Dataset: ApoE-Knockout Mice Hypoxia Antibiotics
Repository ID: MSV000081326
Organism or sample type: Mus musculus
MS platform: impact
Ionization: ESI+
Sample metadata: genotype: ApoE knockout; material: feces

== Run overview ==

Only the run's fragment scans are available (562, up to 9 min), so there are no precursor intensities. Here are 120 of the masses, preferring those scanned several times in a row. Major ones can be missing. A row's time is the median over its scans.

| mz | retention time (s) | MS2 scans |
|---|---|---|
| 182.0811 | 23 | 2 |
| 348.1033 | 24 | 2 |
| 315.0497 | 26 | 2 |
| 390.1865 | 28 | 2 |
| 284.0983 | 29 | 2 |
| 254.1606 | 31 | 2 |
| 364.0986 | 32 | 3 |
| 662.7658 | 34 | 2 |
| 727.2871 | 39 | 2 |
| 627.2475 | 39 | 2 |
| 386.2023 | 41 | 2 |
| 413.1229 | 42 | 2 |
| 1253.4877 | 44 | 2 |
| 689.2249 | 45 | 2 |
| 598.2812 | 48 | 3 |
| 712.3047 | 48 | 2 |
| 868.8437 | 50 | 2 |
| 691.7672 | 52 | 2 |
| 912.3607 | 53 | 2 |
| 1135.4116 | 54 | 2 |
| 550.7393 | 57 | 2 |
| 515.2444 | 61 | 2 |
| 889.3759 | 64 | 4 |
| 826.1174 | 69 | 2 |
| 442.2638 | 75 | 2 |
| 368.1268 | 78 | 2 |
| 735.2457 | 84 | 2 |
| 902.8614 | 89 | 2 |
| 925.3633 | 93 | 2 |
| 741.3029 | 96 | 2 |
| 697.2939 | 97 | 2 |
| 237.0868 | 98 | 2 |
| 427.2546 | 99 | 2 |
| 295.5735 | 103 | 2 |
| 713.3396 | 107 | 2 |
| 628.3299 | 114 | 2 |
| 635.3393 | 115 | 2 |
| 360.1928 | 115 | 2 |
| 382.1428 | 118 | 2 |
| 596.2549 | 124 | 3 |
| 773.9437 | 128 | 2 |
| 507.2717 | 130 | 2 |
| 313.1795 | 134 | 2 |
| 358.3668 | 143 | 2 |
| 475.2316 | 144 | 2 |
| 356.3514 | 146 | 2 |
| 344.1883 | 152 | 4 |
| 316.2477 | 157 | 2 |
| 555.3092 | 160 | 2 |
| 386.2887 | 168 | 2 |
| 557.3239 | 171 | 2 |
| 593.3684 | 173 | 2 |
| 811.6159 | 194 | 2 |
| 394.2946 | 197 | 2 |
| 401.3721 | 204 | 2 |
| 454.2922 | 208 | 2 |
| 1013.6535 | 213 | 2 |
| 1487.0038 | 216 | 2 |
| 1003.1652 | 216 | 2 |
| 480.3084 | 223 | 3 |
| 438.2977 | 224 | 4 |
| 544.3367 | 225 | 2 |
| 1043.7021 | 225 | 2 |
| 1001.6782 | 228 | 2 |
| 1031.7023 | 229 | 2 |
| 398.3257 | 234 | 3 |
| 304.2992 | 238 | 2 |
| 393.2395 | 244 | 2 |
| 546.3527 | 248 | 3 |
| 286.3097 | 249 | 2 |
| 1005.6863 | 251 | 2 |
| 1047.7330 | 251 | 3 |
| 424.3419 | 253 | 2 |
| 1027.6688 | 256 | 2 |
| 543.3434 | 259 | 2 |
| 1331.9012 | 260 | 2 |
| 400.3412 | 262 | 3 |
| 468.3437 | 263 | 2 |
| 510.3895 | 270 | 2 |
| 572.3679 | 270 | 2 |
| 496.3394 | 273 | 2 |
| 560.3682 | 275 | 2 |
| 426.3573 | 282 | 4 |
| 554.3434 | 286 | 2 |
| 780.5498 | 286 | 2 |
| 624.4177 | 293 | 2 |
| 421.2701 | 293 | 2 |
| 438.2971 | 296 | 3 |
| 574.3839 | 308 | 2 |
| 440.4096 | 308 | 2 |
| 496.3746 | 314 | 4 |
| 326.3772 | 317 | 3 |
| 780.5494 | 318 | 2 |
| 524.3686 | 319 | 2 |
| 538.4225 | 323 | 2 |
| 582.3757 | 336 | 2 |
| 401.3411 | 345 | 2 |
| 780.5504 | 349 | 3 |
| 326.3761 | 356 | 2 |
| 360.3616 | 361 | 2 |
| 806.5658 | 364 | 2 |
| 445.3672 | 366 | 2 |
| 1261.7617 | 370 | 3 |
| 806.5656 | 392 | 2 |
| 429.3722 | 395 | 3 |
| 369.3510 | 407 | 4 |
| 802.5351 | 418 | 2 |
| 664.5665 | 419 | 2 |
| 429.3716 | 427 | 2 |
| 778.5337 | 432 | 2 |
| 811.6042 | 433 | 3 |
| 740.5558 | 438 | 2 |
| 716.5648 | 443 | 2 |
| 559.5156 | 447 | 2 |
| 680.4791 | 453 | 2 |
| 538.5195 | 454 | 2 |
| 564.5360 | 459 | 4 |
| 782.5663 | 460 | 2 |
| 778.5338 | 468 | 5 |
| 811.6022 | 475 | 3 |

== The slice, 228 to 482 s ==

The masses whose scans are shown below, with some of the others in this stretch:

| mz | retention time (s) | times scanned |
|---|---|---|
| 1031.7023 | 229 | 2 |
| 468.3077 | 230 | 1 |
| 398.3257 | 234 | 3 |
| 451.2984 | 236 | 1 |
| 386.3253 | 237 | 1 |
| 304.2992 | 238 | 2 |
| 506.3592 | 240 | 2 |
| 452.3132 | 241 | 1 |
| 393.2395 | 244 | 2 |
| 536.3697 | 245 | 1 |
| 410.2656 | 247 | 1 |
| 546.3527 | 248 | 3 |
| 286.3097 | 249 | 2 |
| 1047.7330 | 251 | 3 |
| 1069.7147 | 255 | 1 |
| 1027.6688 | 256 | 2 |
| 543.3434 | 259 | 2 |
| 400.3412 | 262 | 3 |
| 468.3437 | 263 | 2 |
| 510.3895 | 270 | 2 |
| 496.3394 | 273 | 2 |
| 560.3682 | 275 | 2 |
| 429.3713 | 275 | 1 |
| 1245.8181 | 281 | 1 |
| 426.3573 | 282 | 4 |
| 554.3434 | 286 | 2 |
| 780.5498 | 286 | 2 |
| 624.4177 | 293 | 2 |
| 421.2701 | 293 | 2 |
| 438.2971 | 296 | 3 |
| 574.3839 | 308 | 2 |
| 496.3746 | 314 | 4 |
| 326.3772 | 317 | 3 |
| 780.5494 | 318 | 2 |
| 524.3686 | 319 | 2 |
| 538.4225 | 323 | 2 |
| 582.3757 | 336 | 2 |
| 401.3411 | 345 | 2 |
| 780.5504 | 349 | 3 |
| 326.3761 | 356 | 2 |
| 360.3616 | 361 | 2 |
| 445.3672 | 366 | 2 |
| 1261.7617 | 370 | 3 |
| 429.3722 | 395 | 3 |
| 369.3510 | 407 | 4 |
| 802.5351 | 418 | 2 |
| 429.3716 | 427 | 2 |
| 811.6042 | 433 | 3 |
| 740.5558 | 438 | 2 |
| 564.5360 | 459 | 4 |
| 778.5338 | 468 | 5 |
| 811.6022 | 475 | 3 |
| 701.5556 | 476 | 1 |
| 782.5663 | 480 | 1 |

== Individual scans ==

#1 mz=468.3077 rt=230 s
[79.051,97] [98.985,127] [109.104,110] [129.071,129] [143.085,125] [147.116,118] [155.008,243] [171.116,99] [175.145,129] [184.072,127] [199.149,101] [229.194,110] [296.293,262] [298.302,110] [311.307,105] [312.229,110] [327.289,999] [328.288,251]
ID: The ion is C22H47NO7P+. Estimated probability 0.99. Class: Glycerophospholipids.
Peak assignments:
m/z 143.085 C11H11+
m/z 147.116 C11H15+
m/z 171.116 C13H15+
m/z 184.072 C5H15NO4P+
m/z 229.194 C17H25+
m/z 312.229 C14H35NO4P+
m/z 327.289 C20H39O3+

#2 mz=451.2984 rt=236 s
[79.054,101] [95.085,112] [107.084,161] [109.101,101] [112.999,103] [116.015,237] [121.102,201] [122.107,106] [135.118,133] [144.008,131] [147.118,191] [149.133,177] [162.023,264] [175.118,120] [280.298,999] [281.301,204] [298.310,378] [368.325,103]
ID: Small ions: 109.101 C8H13+, 95.085 C7H11+, 79.054 C6H7+.

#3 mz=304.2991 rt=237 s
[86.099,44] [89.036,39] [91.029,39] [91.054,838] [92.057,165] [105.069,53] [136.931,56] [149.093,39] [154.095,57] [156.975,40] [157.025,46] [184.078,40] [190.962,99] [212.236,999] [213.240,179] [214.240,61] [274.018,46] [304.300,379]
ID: The ion is C21H38N+. Estimated probability 0.97. Class: Benzene and substituted derivatives. A better scan would help confirm this.
Peak assignments:
m/z 91.054 C7H7+
m/z 105.069 C8H9+
m/z 212.236 C14H30N+ loss of C7H8
m/z 304.300 C21H38N+ precursor

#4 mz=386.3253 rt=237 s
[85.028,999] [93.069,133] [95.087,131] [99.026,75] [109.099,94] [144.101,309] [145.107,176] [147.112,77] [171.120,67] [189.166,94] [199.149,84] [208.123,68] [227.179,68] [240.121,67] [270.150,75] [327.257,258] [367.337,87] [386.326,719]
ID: The ion is C22H44NO4+. Estimated probability 0.94. Class: Fatty Acyls.
Peak assignments:
m/z 85.028 C4H5O2+
m/z 144.101 C7H14NO2+
m/z 386.326 C22H44NO4+ precursor

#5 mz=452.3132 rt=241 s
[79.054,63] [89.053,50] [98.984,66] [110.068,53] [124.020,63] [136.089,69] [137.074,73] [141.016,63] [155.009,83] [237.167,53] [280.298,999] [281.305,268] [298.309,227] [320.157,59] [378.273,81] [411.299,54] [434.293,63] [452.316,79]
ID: Best ion formula, uncertain: C22H47NO6P+.

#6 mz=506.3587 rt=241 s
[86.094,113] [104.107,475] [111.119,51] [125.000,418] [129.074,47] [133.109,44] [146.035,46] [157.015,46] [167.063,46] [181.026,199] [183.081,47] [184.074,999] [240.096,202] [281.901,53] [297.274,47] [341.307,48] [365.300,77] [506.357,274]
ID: The ion is C26H53NO6P+. Estimated probability 1.00. Class: Glycerophospholipids.
Peak assignments:
m/z 104.107 C5H14NO+
m/z 125.000 C2H6O4P+
m/z 181.026 C5H10O5P+
m/z 183.081 C13H11O+
m/z 184.074 C5H15NO4P+
m/z 506.357 C26H53NO6P+ precursor

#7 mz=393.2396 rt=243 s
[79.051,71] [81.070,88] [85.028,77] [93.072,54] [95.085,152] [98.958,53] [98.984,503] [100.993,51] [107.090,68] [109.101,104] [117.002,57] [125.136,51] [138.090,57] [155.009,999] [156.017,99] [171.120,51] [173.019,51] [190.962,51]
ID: Best ion formula, uncertain: C19H38O6P+.

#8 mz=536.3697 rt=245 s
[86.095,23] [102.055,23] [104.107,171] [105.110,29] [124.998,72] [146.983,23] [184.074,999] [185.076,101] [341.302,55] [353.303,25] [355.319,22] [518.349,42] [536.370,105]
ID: A weak lead: LPC 19:1, C27H54NO7P, [M+H]+. Estimated probability 0.52.
Peak assignments:
m/z 104.107 C5H14NO+
m/z 184.074 C5H15NO4P+
m/z 536.370 C27H55NO7P+ precursor

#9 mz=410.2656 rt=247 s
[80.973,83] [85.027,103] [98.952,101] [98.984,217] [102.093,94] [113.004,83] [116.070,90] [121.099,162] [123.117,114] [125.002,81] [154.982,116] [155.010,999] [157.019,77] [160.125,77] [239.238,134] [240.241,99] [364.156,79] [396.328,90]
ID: Best ion formula, uncertain: C19H41NO6P+. Estimated probability 0.56.
Peak assignments:
m/z 80.973 H2O3P+
m/z 98.984 H4O4P+
m/z 116.070 C5H10NO2+
m/z 123.117 C9H15+
m/z 155.010 C3H8O5P+
m/z 239.238 C16H31O+

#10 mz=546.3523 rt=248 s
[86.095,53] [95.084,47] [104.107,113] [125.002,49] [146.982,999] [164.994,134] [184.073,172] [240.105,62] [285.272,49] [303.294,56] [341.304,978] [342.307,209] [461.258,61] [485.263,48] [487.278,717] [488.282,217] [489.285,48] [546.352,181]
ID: Likely the lipid LPC 18:0 (C26H54NO7P, [M+Na]+). Estimated probability 0.75.
Peak assignments:
m/z 104.107 C5H14NO+
m/z 146.982 C2H5NaO4P+
m/z 341.304 C21H41O3+
m/z 487.278 C23H45NaO7P+ loss of C3H9N
m/z 546.352 C26H54NNaO7P+ precursor

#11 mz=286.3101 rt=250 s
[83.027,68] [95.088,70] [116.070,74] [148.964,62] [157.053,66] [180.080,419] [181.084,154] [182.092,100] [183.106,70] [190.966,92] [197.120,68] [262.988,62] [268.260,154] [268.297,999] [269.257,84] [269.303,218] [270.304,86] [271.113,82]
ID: The ion is C18H40NO+. Some main peaks are unassigned, so the spectrum may be mixed.

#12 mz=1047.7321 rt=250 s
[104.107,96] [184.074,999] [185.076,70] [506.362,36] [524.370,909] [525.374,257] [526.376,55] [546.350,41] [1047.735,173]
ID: Elutes with scan 10, and together they fit one molecule, C26H54NO7P, as [M+Na]+ there and [2M+H]+ here. So this ion is probably C52H109N2O14P2+.

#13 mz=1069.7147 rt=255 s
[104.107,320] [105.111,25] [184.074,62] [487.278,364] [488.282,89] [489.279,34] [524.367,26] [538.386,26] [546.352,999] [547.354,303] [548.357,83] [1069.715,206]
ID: The ion is C52H108N2NaO14P2+. Some main peaks are unassigned, so the spectrum may be mixed.

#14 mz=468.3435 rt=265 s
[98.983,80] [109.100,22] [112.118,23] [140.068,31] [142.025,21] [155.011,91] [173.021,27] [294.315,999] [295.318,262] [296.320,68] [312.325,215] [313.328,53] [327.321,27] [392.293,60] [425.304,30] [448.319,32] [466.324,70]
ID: Likely the lipid LPE O-18:0 (C23H50NO6P, [M+H]+). A better scan would help confirm this. Estimated probability 0.71.
Peak assignments:
m/z 155.011 C3H8O5P+
m/z 294.315 C20H40N+
m/z 312.325 C20H42NO+
m/z 392.293 C20H43NO4P+ loss of C3H8O2

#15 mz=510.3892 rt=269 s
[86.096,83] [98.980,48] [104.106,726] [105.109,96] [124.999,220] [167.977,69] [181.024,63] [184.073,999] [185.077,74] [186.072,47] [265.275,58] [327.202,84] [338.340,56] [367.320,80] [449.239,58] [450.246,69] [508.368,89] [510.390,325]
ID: Likely the lipid LPC O-18:0 (C26H56NO6P, [M+H]+). Estimated probability 0.72.
Peak assignments:
m/z 86.096 C5H12N+
m/z 104.106 C5H14NO+
m/z 124.999 C2H6O4P+
m/z 184.073 C5H15NO4P+
m/z 367.320 C23H43O3+
m/z 510.390 C26H57NO6P+ precursor

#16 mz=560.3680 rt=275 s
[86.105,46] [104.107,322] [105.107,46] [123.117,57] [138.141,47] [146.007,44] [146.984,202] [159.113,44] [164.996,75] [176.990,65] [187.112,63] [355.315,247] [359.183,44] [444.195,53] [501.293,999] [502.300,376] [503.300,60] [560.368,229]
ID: A weak lead: LPC 19:0, C27H56NO7P, [M+Na]+. Estimated probability 0.53.
Peak assignments:
m/z 104.107 C5H14NO+
m/z 123.117 C9H15+
m/z 146.984 C4H4O4P+
m/z 187.112 C13H15O+
m/z 501.293 C24H47NaO7P+ loss of C3H9N
m/z 560.368 C27H56NNaO7P+ precursor

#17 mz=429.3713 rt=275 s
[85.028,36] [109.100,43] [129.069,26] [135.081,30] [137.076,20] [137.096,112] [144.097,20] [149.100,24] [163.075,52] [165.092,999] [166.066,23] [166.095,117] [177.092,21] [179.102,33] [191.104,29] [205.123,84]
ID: Likely formula C29H48O2 ([M+H]+, ion C29H49O2+). Estimated probability 0.81. Class: Prenol lipids.
Candidates for C29H48O2 [M+H]+, with the chance of each:
Cc1c(C)c2c(c(C)c1O)CCC(C)(C=CCC(C)CCCC(C)CCCC(C)C)O2 (19%)
Cc1c(C)c2c(c(C)c1O)CCC(C)(CCCC(C)CCCC(C)CCC1CC1C)O2 (5%)
C=C(C)C(CCC(C)CCCC(C)C)CCC1(C)CCc2c(C)c(O)c(C)c(C)c2O1 (4%)
CCCCCCCCCCCCCC=CCC1(C)CCc2c(C)c(O)c(C)c(C)c2O1 (3%)
other (69%)
Peak assignments:
m/z 109.100 C8H13+
m/z 137.096 C9H13O+
m/z 163.075 C10H11O2+
m/z 165.092 C10H13O2+
m/z 205.123 C13H17O2+

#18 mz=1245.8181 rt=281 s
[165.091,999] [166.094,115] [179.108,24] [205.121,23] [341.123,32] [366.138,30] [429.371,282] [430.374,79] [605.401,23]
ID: Best ion formula, uncertain: C70H117O18+. Estimated probability 0.77. Class: Prenol lipids.
Peak assignments:
m/z 165.091 C10H13O2+
m/z 429.371 C29H49O2+

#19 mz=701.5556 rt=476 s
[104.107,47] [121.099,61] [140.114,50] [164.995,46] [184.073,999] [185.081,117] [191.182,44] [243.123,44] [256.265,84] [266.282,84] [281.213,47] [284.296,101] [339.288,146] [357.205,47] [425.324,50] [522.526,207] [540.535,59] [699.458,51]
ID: Fragments are those of a sphingomyelin. Mass fits SM 34:2;O2, C39H77N2O6P, as [M+H]+.
Peak assignments:
m/z 104.107 C5H14NO+
m/z 164.995 C4H6O5P+
m/z 184.073 C5H15NO4P+
m/z 284.296 C18H38NO+
m/z 339.288 C21H39O3+
m/z 522.526 C34H68NO2+
m/z 540.535 C34H70NO3+

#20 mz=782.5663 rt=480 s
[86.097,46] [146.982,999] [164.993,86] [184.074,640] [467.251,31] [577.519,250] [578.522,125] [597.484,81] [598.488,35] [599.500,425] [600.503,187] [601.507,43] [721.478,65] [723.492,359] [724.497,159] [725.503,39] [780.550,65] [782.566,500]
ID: [M+Na]+ of PC 34:1, C42H82NO8P. Estimated probability 0.93.
Peak assignments:
m/z 86.097 C5H12N+
m/z 146.982 C2H5NaO4P+
m/z 577.519 C37H69O4+
m/z 599.500 C37H68NaO4+
m/z 723.492 C39H73NaO8P+ loss of C3H9N
m/z 782.566 C42H82NNaO8P+ precursor

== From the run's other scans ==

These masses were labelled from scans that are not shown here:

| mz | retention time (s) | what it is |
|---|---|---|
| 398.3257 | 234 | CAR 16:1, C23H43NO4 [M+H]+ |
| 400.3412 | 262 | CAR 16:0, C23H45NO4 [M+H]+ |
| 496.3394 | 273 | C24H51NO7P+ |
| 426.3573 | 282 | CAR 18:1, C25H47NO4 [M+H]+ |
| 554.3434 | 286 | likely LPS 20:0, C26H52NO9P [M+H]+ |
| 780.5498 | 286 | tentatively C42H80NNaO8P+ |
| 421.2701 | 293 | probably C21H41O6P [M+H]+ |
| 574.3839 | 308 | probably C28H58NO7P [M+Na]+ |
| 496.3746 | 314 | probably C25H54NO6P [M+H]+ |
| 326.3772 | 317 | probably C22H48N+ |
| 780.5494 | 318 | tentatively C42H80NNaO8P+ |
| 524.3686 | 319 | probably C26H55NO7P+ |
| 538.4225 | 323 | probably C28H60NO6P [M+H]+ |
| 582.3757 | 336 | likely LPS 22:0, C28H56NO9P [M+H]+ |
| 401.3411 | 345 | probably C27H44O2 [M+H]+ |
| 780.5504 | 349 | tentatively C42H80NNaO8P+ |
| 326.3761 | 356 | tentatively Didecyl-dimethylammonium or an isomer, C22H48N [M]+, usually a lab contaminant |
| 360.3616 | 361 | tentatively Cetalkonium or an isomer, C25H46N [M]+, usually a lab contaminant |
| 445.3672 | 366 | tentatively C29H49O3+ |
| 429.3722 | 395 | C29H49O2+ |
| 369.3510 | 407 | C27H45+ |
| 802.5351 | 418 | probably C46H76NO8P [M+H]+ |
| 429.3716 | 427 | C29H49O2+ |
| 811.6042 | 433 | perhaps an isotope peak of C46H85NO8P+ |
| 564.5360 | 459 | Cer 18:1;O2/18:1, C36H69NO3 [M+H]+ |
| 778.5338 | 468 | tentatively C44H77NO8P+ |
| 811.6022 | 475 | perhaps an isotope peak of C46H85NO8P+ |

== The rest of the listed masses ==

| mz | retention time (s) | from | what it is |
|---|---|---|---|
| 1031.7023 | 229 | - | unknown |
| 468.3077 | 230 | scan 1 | C22H47NO7P+ |
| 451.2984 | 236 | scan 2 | unknown |
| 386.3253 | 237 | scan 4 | C22H44NO4+ |
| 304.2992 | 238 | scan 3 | probably C21H38N+ |
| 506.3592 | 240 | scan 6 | C26H53NO6P+ |
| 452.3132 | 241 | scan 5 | tentatively C22H47NO6P+ |
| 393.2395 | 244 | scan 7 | tentatively C19H38O6P+ |
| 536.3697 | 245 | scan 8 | tentatively LPC 19:1, C27H54NO7P [M+H]+ |
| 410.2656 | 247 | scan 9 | tentatively C19H41NO6P+ |
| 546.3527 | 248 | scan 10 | likely LPC 18:0, C26H54NO7P [M+Na]+ |
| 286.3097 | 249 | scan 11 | probably C18H40NO+ (the spectrum may be mixed) |
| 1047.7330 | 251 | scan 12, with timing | probably [2M+H]+ of the molecule that gives 546.3527 (likely LPC 18:0) |
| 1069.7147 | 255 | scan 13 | probably C52H108N2NaO14P2+ (the spectrum may be mixed) |
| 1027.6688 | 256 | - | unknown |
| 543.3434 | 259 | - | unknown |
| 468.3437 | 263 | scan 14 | likely LPE O-18:0, C23H50NO6P [M+H]+ |
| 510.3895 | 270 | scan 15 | likely LPC O-18:0, C26H56NO6P [M+H]+ |
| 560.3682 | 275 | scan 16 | tentatively LPC 19:0, C27H56NO7P [M+Na]+ |
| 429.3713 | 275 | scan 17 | probably C29H48O2 [M+H]+ |
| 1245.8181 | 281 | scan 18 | tentatively C70H117O18+ |
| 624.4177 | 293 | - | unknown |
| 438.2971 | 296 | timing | probably [M+NH4]+ of the molecule that gives 421.2701 (C21H41O6P) |
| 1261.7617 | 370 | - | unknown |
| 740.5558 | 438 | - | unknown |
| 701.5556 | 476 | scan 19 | SM 34:2;O2, C39H77N2O6P [M+H]+ |
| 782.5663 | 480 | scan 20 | PC 34:1, C42H82NO8P [M+Na]+ |

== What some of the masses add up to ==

- At 248 s, 2 masses probably come from one molecule, likely LPC 18:0 (C26H54NO7P): 546.3527 [M+Na]+ and 1047.7330 [2M+H]+.
- At 293 s, 2 masses probably come from one molecule, C21H41O6P: 421.2701 [M+H]+ and 438.2971 [M+NH4]+.